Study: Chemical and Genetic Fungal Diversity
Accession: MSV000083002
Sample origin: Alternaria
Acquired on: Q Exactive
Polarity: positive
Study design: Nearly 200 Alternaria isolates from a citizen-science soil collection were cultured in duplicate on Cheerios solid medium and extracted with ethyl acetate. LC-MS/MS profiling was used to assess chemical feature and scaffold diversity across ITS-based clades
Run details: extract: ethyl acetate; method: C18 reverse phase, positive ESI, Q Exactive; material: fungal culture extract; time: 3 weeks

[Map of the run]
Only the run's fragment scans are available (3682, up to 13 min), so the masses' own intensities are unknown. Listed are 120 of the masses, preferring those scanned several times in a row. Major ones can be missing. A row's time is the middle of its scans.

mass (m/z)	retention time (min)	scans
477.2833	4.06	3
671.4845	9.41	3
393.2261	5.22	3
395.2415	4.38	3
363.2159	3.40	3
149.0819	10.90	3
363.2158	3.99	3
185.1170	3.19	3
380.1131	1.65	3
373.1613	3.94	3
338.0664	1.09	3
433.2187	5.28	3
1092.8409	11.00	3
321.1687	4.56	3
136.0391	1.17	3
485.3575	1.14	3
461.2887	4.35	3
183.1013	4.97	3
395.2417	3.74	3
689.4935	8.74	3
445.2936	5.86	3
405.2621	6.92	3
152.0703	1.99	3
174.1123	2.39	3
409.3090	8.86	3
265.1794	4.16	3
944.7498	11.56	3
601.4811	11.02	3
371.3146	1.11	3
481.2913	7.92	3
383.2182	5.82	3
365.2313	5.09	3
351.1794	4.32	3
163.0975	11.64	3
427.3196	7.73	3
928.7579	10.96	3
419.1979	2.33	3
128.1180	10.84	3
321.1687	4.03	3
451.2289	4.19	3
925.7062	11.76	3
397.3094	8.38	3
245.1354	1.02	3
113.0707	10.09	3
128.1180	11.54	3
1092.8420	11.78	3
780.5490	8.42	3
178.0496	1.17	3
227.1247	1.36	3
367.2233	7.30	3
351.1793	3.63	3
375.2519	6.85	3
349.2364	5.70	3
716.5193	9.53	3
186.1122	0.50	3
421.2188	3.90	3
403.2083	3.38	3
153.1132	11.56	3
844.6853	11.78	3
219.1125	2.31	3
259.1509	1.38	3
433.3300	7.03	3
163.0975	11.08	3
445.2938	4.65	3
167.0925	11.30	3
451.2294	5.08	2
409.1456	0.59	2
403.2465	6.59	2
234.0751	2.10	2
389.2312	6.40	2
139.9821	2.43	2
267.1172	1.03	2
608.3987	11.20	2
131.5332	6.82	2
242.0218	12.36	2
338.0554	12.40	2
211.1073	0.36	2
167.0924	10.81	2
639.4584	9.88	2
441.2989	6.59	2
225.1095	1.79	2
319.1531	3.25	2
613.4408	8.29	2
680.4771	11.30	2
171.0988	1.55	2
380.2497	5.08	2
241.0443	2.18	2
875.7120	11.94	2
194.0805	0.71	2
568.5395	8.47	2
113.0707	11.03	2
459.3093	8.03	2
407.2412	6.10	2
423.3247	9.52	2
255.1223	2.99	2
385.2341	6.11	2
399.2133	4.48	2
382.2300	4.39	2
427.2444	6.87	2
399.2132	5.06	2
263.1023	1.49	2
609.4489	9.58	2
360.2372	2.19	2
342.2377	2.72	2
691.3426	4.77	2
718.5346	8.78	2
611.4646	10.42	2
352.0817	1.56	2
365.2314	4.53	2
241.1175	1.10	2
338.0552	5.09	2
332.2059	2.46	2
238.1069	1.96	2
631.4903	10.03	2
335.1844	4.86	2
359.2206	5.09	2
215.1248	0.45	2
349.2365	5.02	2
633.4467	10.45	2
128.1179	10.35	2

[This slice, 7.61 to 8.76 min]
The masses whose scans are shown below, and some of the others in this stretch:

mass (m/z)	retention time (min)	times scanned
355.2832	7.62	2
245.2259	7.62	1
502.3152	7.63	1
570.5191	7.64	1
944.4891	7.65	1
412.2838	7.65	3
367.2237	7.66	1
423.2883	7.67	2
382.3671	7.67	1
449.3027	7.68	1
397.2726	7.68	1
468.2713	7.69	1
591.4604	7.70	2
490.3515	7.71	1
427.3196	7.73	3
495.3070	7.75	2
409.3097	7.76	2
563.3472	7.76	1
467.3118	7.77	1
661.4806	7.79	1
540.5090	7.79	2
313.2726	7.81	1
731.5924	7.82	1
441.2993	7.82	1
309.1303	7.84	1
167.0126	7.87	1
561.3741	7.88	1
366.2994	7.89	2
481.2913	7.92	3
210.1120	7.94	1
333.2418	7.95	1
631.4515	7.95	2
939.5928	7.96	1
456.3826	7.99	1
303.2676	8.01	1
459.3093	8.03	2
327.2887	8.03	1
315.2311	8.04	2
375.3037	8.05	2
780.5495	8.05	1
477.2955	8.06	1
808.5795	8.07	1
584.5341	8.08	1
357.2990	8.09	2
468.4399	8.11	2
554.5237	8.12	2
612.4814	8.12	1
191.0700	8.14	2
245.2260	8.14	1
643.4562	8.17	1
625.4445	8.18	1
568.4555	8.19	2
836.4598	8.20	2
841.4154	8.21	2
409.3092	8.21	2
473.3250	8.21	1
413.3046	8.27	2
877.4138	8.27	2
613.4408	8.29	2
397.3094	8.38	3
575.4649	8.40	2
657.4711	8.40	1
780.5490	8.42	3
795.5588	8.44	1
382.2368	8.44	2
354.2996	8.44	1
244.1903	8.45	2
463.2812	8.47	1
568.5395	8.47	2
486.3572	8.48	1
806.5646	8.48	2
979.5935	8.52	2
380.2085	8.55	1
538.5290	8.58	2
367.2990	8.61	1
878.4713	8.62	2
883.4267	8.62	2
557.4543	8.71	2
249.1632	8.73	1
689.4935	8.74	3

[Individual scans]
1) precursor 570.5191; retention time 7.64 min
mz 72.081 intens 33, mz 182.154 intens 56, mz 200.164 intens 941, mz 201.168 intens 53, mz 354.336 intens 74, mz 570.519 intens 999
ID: Candidate ion formulas, none certain: C33H68N3O4+ 0.27.

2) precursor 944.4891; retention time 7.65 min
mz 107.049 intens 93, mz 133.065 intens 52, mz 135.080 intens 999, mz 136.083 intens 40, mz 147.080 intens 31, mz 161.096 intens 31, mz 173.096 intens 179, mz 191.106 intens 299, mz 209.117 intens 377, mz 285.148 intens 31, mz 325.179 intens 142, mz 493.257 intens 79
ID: Ion C57H70NO11+, likely [M+NH4]+ of C57H66O11; structure open. Confidence 0.85.
Possible structures for C57H66O11 [M+NH4]+ (probability):
  CC(C)(c1ccc(OCC(O)CO)cc1)c1ccc(OCC(O)COc2ccc(C(C)(C)c3ccc(OCC(O)COc4ccc(C(C)(C)c5ccc(OCC6CO6)cc5)cc4)cc3)cc2)cc1 (in silico), p=16%
  none of these, p=84%
Fragment ions:
  107.049: C7H7O+
  133.065: C9H9O+
  135.080: C9H11O+
  173.096: C12H13O+
  191.106: C12H15O2+
  209.117: C12H17O3+
  325.179: C21H25O3+
  493.257: C30H37O6+

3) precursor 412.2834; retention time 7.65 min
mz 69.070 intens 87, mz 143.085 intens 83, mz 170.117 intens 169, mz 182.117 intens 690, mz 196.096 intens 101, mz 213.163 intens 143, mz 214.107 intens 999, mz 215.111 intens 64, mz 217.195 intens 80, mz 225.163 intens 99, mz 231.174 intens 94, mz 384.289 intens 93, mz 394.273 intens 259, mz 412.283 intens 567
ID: Composition C26H38NO3+; not identified further. Confidence 0.99.
Fragment ions:
  69.070: C5H9+
  143.085: C11H11+
  170.117: C9H16NO2+
  182.117: C10H16NO2+
  196.096: C10H14NO3+
  213.163: C16H21+ (C10H17NO3 lost)
  217.195: C16H25+ (C10H13NO3 lost)
  225.163: C17H21+ (C9H17NO3 lost)
  231.174: C16H23O+ (C10H15NO2 lost)
  384.289: C25H38NO2+ (CO lost)
  394.273: C26H36NO2+ (H2O lost)
  412.283: precursor

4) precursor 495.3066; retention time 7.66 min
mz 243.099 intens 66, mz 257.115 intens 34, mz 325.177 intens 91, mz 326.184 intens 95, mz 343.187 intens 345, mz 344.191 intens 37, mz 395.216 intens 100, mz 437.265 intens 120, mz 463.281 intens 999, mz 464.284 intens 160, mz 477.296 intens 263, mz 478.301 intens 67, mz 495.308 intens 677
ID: Ion formula probably C29H44NaO5+. Confidence 0.56.
Fragment ions:
  243.099: C13H16NaO3+
  325.177: C19H26NaO3+ (C10H18O2 lost)
  343.187: C19H28NaO4+ (C10H16O lost)
  437.265: C26H38NaO4+ (C3H6O lost)
  463.281: C28H40NaO4+ (CH4O lost)
  477.296: C29H42NaO4+ (H2O lost)
  495.308: precursor

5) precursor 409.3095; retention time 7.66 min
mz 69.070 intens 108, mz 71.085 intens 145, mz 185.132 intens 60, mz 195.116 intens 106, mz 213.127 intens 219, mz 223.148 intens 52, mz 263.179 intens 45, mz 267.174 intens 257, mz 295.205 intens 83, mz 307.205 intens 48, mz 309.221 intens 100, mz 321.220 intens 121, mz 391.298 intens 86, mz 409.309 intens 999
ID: Ion formula probably C28H41O2+. A better scan would help confirm this. Confidence 0.80.
Fragment ions:
  69.070: C5H9+
  71.085: C5H11+
  185.132: C14H17+
  195.116: C15H15+
  213.127: C15H17O+ (C13H24O lost)
  223.148: C17H19+ (C11H22O2 lost)
  263.179: C20H23+ (C8H18O2 lost)
  267.174: C19H23O+ (C9H18O lost)
  295.205: C21H27O+ (C7H14O lost)
  307.205: C22H27O+ (C6H14O lost)
  309.221: C22H29O+ (C6H12O lost)
  321.220: C23H29O+ (C5H12O lost)
  391.298: C28H39O+ (H2O lost)
  409.309: precursor

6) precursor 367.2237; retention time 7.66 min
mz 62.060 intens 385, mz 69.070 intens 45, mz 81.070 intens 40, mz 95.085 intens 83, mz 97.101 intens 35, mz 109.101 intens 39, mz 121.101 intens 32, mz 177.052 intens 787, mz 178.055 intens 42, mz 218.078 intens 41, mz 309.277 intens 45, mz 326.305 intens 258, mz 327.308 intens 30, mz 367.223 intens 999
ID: Ion C22H32NaO3+, likely [M+Na]+ of C22H32O3; structure open. Confidence 0.86.
Fragment ions:
  69.070: C5H9+
  81.070: C6H9+
  95.085: C7H11+
  97.101: C7H13+
  109.101: C8H13+
  177.052: C8H10NaO3+ (C14H22 lost)
  367.223: precursor

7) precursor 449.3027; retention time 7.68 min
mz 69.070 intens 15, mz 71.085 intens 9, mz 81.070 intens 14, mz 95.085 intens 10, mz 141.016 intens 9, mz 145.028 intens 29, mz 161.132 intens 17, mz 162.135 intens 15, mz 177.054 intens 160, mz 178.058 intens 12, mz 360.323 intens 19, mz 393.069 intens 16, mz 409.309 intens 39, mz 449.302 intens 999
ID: Ion formula probably C28H42NaO3+. This ion alone may not settle the call. Confidence 0.83.
Fragment ions:
  69.070: C5H9+
  71.085: C5H11+
  81.070: C6H9+
  95.085: C7H11+
  145.028: C9H5O2+
  161.132: C12H17+
  177.054: C10H9O3+
  409.309: C28H41O2+ (HNaO lost)
  449.302: precursor

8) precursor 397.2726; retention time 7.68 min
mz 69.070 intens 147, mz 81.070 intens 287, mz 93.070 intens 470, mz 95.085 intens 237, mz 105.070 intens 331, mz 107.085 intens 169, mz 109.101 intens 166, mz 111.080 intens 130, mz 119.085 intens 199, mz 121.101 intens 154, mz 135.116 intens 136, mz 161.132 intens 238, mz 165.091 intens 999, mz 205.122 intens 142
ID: Composition C26H37O3+; not identified further. Confidence 0.93.
Fragment ions:
  69.070: C5H9+
  81.070: C6H9+
  93.070: C7H9+
  95.085: C7H11+
  105.070: C8H9+
  107.085: C8H11+
  109.101: C8H13+
  111.080: C7H11O+
  119.085: C9H11+
  135.116: C10H15+
  161.132: C12H17+
  165.091: C10H13O2+
  205.122: C13H17O2+ (C13H20O lost)

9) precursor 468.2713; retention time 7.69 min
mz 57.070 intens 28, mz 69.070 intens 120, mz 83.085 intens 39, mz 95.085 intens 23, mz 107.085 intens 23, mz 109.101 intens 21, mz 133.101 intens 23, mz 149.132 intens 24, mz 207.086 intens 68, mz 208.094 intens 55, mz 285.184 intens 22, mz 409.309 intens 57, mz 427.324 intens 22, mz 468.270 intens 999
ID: Ion C26H39NNaO5+, likely [M+Na]+ of C26H39NO5; structure open. Confidence 0.80.
Fragment ions:
  57.070: C4H9+
  69.070: C5H9+
  83.085: C6H11+
  95.085: C7H11+
  107.085: C8H11+
  109.101: C8H13+
  149.132: C11H17+
  208.094: C9H15NNaO3+
  285.184: C19H25O2+ (C7H14NNaO3 lost)
  468.270: precursor

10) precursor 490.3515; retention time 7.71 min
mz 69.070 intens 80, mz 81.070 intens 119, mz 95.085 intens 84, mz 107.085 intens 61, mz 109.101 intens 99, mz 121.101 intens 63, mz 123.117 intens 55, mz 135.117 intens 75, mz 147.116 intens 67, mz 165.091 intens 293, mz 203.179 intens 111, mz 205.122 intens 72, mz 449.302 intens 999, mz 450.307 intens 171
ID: Ion formula probably C29H48NO5+. Some main peaks are unassigned, so the spectrum may be mixed.

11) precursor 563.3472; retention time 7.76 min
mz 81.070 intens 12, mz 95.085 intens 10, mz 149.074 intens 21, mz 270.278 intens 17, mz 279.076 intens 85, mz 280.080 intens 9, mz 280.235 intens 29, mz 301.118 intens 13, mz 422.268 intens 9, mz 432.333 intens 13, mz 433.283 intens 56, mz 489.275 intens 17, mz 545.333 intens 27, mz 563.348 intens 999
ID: Ion C29H52N2NaO5S+, likely [M+Na]+ of C29H52N2O5S; structure open. A better scan would help confirm this. Confidence 0.77.
Possible structures for C29H52N2O5S [M+Na]+ (probability):
  CCCCCC=CCC=CCCCCCCCC(=O)SCCNC(=O)CCNC(=O)C(O)C(C)(C)CO (in silico), p=16%
  none of these, p=84%
Fragment ions:
  81.070: C6H9+
  95.085: C7H11+
  149.074: C5H13N2OS+
  270.278: C17H36NO+
  489.275: C25H42N2NaO4S+ (C4H10O lost)
  563.348: precursor

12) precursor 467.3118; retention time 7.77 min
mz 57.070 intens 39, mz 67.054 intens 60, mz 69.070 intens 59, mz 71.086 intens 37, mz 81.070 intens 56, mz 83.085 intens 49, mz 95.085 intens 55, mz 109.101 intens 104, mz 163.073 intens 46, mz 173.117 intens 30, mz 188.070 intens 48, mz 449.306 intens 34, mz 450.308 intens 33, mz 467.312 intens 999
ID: Ion C28H44NaO4+, likely [M+Na]+ of C28H44O4; structure open. Confidence 0.78.
Fragment ions:
  57.070: C4H9+
  67.054: C5H7+
  69.070: C5H9+
  71.086: C5H11+
  81.070: C6H9+
  83.085: C6H11+
  95.085: C7H11+
  109.101: C8H13+
  163.073: C8H12NaO2+
  173.117: C9H17O3+
  467.312: precursor

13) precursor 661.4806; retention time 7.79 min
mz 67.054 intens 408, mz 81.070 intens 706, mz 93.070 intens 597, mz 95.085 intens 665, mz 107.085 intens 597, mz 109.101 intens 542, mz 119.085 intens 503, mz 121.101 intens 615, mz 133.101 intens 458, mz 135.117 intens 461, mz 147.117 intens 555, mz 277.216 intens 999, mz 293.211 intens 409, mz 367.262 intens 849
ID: Candidate ion formulas, none certain: C43H65O5+ 0.69. If right, neutral C43H64O5, [M+H]+. Under C43H65O5+: assigned ions: 367.262 C25H35O2+, 293.211 C18H29O3+, 277.216 C18H29O2+, 135.117 C10H15+, 119.085 C9H11+, 109.101 C8H13+, 107.085 C8H11+, 95.085 C7H11+, 93.070 C7H9+, 81.070 C6H9+, 67.054 C5H7+.

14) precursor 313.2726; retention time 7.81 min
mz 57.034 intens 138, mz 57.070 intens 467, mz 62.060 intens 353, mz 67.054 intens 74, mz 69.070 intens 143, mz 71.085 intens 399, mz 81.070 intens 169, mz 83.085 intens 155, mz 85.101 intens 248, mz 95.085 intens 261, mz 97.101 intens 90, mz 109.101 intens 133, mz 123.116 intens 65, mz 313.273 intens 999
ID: Tentatively the lipid MG 16:0 (C19H38O4, [M+H-H2O]+). Confidence 0.69.
Fragment ions:
  57.034: C3H5O+
  57.070: C4H9+
  67.054: C5H7+
  69.070: C5H9+
  71.085: C5H11+
  81.070: C6H9+
  83.085: C6H11+
  85.101: C6H13+
  95.085: C7H11+
  97.101: C7H13+
  109.101: C8H13+
  123.116: C9H15+ (C10H22O3 lost)
  313.273: precursor

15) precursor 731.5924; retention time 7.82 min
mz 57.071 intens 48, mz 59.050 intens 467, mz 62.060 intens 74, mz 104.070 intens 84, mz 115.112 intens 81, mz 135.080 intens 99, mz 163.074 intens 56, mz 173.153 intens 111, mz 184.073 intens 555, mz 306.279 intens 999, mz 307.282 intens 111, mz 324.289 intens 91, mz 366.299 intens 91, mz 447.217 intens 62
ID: Low-mass fragments fit 173.153 C10H21O2+, 135.080 C9H11O+, 115.112 C7H15O+, 104.070 C4H10NO2+, 62.060 C2H8NO+.

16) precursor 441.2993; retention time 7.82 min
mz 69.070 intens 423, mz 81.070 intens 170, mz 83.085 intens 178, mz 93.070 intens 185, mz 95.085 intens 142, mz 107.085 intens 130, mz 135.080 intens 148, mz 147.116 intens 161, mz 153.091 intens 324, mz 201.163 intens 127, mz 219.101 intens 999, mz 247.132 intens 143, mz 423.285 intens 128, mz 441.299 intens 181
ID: Ion formula probably C28H41O4+. Confidence 0.87.
Fragment ions:
  69.070: C5H9+
  81.070: C6H9+
  83.085: C6H11+
  93.070: C7H9+
  95.085: C7H11+
  107.085: C8H11+
  135.080: C9H11O+
  153.091: C9H13O2+
  201.163: C15H21+
  219.101: C13H15O3+
  247.132: C15H19O3+ (C13H22O lost)
  441.299: precursor

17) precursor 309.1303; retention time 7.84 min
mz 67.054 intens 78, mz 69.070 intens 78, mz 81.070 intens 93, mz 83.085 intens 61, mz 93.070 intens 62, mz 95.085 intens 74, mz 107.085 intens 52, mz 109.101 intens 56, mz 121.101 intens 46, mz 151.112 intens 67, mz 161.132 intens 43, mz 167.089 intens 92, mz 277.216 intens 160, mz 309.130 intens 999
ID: Ion C14H22NaO6+, likely [M+Na]+ of C14H22O6; structure open. Confidence 0.71.
Fragment ions:
  67.054: C5H7+
  69.070: C5H9+
  81.070: C6H9+
  83.085: C6H11+
  93.070: C7H9+
  95.085: C7H11+
  107.085: C8H11+
  109.101: C8H13+
  151.112: C10H15O+ (C4H7NaO5 lost)
  161.132: C12H17+ (C2H5NaO6 lost)
  309.130: precursor

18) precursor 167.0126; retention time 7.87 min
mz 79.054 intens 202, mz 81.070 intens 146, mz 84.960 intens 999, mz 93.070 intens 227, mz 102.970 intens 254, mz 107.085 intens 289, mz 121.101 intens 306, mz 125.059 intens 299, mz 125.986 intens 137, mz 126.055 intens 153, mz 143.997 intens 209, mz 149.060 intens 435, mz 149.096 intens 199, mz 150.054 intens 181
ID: Unassigned.

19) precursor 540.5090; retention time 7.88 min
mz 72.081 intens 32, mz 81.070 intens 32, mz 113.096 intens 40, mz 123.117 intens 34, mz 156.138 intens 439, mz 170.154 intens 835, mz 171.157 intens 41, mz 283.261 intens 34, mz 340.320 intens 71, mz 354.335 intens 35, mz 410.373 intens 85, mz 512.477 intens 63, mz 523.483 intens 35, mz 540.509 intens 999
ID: Candidate ion formulas, none certain: C32H66N3O3+ 0.90. If right, neutral C32H65N3O3, [M+H]+. Under C32H66N3O3+: assigned ions: 523.483 C32H63N2O3+, 512.477 C30H62N3O3+, 410.373 C24H48N3O2+, 354.335 C22H44NO2+, 340.320 C21H42NO2+, 170.154 C10H20NO+, 156.138 C9H18NO+, 123.117 C9H15+, 113.096 C7H13O+.

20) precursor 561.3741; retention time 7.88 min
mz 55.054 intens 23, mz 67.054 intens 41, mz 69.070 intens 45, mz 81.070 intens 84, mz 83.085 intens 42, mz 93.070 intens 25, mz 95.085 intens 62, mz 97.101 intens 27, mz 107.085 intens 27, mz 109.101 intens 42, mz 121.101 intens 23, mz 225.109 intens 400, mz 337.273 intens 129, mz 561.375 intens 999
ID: Ion formula probably C31H54NaO7+.
Fragment ions:
  55.054: C4H7+
  67.054: C5H7+
  69.070: C5H9+
  81.070: C6H9+
  83.085: C6H11+
  93.070: C7H9+
  95.085: C7H11+
  97.101: C7H13+
  107.085: C8H11+
  109.101: C8H13+
  225.109: C10H18NaO4+
  337.273: C21H37O3+
  561.375: precursor

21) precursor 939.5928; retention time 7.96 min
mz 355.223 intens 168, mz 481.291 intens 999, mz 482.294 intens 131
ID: Ion C56H84NaO10+, likely [2M+Na]+ of C28H42O5; structure open. Confidence 0.89. Likely class: Prenol lipids. This ion alone may not settle the call.
Fragment ions:
  355.223: C21H32NaO3+
  481.291: C28H42NaO5+

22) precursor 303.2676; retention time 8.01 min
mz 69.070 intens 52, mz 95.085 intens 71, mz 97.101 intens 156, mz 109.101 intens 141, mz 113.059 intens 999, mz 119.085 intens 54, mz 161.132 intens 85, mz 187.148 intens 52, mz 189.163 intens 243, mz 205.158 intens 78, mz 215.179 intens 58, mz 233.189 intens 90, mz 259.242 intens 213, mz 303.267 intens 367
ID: Composition C21H35O+; not identified further.

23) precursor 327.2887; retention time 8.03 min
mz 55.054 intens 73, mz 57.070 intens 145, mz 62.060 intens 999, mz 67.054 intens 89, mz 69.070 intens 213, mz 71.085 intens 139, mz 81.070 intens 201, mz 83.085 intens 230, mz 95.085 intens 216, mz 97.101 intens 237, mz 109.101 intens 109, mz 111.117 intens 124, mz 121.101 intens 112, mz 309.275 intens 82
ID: Composition C20H39O3+; not identified further. Confidence 0.97.
Fragment ions:
  55.054: C4H7+
  57.070: C4H9+
  67.054: C5H7+
  69.070: C5H9+
  71.085: C5H11+
  81.070: C6H9+
  83.085: C6H11+
  95.085: C7H11+
  97.101: C7H13+
  109.101: C8H13+
  111.117: C8H15+

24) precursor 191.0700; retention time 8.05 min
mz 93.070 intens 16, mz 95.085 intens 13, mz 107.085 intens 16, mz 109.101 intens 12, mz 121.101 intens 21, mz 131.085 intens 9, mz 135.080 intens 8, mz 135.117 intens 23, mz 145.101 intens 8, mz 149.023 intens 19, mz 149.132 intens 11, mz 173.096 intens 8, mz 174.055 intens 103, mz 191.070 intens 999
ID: Ion formula probably C11H11O3+. Possibly formed in the source.

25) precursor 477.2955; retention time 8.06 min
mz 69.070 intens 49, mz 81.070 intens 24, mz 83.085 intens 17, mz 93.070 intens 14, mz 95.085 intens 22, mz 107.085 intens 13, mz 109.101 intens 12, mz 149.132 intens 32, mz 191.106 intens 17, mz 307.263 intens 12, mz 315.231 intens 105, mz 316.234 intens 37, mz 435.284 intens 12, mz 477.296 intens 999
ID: Ion formula probably C29H42NaO4+. This ion alone may not settle the call. Confidence 0.75.
Fragment ions:
  69.070: C5H9+
  81.070: C6H9+
  83.085: C6H11+
  93.070: C7H9+
  95.085: C7H11+
  107.085: C8H11+
  109.101: C8H13+
  149.132: C11H17+
  191.106: C12H15O2+
  307.263: C20H35O2+ (C9H7NaO2 lost)
  315.231: C21H31O2+ (C8H11NaO2 lost)
  477.296: precursor

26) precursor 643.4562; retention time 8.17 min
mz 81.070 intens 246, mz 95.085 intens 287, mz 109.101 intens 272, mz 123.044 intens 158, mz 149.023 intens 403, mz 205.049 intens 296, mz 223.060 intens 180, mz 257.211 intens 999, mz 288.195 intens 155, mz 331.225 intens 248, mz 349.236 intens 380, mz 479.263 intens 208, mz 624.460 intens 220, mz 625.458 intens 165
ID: Composition C39H63O7+; not identified further. Confidence 0.98.
Fragment ions:
  81.070: C6H9+
  95.085: C7H11+
  109.101: C8H13+
  123.044: C7H7O2+
  149.023: C8H5O3+
  205.049: C11H9O4+
  223.060: C11H11O5+
  257.211: C15H29O3+
  349.236: C21H33O4+

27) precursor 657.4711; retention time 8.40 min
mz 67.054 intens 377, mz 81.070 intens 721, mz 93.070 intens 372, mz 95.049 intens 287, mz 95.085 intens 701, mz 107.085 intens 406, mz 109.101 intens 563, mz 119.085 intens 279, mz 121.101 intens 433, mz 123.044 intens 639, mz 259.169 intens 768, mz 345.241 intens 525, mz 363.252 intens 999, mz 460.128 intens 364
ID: Composition C40H65O7+; not identified further. Confidence 0.98.
Fragment ions:
  67.054: C5H7+
  81.070: C6H9+
  93.070: C7H9+
  95.049: C6H7O+
  95.085: C7H11+
  107.085: C8H11+
  109.101: C8H13+
  119.085: C9H11+
  123.044: C7H7O2+
  259.169: C17H23O2+
  345.241: C22H33O3+
  363.252: C22H35O4+

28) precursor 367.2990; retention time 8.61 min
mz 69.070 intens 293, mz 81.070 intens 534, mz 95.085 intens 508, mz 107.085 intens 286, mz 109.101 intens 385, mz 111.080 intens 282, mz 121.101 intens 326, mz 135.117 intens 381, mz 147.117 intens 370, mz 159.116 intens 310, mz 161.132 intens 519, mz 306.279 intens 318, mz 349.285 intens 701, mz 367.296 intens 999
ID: Low-mass fragments fit 161.132 C12H17+, 159.116 C12H15+, 135.117 C10H15+, 111.080 C7H11O+, 109.101 C8H13+, 107.085 C8H11+, 95.085 C7H11+, 81.070 C6H9+, 69.070 C5H9+.

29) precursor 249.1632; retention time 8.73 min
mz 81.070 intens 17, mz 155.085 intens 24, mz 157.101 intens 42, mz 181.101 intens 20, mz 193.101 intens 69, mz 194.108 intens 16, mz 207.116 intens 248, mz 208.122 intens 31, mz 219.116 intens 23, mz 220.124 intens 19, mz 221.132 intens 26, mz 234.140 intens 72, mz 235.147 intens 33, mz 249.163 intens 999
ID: Composition C19H21+; not identified further. Confidence 0.99.
Fragment ions:
  81.070: C6H9+ (C13H12 lost)
  155.085: C12H11+ (C7H10 lost)
  157.101: C12H13+ (C7H8 lost)
  181.101: C14H13+ (C5H8 lost)
  193.101: C15H13+ (C4H8 lost)
  207.116: C16H15+ (C3H6 lost)
  219.116: C17H15+ (C2H6 lost)
  221.132: C17H17+ (C2H4 lost)
  234.140: C18H18+•
  235.147: C18H19+ (CH2 lost)
  249.163: precursor

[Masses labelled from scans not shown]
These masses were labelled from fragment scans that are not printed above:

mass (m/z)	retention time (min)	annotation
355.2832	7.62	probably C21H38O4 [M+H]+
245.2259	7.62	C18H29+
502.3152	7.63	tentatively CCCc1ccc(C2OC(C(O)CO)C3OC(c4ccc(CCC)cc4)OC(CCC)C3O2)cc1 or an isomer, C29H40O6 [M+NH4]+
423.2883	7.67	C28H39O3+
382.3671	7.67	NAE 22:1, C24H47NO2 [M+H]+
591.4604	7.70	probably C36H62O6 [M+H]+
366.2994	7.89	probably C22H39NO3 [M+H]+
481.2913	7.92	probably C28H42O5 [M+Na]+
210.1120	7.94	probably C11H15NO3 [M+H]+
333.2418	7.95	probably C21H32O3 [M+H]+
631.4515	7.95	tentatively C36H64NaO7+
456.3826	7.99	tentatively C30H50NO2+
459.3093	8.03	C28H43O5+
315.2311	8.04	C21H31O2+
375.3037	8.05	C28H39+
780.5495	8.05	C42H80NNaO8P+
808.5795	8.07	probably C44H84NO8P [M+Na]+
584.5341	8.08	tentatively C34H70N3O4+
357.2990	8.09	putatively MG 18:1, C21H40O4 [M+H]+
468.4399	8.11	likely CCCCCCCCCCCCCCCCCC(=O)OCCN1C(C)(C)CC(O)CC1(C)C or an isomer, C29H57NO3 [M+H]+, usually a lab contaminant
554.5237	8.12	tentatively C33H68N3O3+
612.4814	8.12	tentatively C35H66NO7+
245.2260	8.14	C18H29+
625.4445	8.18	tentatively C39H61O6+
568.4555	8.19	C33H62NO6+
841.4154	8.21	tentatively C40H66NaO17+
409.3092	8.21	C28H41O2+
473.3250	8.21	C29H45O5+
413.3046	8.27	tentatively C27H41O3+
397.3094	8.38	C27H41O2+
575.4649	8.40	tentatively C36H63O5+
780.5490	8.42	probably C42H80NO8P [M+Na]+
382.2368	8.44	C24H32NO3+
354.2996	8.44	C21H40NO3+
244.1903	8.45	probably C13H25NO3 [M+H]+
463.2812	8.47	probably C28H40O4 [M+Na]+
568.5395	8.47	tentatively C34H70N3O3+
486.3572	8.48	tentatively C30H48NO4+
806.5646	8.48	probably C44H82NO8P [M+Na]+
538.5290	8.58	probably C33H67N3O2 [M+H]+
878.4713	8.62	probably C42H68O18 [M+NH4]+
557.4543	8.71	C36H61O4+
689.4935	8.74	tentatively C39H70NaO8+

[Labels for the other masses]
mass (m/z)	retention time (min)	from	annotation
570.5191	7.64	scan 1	not assigned
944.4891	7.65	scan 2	probably C57H66O11 [M+NH4]+
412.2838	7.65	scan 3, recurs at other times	C26H38NO3+ (perhaps background, or a peak's tail)
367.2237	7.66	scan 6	probably C22H32O3 [M+Na]+
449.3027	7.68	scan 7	tentatively C28H42NaO3+
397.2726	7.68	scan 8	C26H37O3+
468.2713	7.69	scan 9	probably C26H39NO5 [M+Na]+
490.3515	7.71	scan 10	tentatively C29H48NO5+ (the spectrum may be mixed)
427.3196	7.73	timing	probably [M+H-H2O]+ of the molecule that gives 467.3118 (C28H44O4)
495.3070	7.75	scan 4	tentatively C29H44NaO5+
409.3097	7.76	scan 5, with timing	probably [M+H-2H2O]+ of the molecule that gives 467.3118 (C28H44O4)
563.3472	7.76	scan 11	probably C29H52N2O5S [M+Na]+
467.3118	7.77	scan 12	probably C28H44O4 [M+Na]+
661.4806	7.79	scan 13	not assigned
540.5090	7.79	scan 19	not assigned
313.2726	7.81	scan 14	tentatively MG 16:0, C19H38O4 [M+H-H2O]+
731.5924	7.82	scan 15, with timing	probably [2M+H]+ of the molecule that gives 366.2994 (C22H39NO3)
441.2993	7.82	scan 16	tentatively C28H41O4+
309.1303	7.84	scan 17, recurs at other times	probably C14H22O6 [M+Na]+ (perhaps background, or a peak's tail)
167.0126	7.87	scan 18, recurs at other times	not assigned (perhaps background, or a peak's tail)
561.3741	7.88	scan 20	tentatively C31H54NaO7+
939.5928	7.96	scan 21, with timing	probably [2M+Na]+ of the molecule that gives 481.2913 (C28H42O5)
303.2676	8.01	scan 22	probably C21H35O+
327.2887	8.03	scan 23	C20H39O3+
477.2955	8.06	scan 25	tentatively C29H42NaO4+
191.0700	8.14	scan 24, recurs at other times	tentatively C11H11O3+ (perhaps background, or a peak's tail)
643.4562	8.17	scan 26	C39H63O7+
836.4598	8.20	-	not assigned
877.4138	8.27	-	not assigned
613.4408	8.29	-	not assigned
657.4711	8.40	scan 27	C40H65O7+
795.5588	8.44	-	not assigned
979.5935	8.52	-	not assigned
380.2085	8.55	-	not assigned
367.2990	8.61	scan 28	not assigned
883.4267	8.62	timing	probably [M+Na]+ of the molecule that gives 878.4713 (C42H68O18)
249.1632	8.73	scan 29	C19H21+

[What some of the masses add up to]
- At 7.77 min, 3 masses probably come from one molecule, C28H44O4: 467.3118 [M+Na]+, 427.3196 [M+H-H2O]+ and 409.3097 [M+H-2H2O]+.
- At 7.89 min, 2 masses probably come from one molecule, C22H39NO3: 366.2994 [M+H]+ and 731.5924 [2M+H]+.
- At 7.92 min, 2 masses probably come from one molecule, C28H42O5: 481.2913 [M+Na]+ and 939.5928 [2M+Na]+.
- At 8.62 min, 2 masses probably come from one molecule, C42H68O18: 878.4713 [M+NH4]+ and 883.4267 [M+Na]+.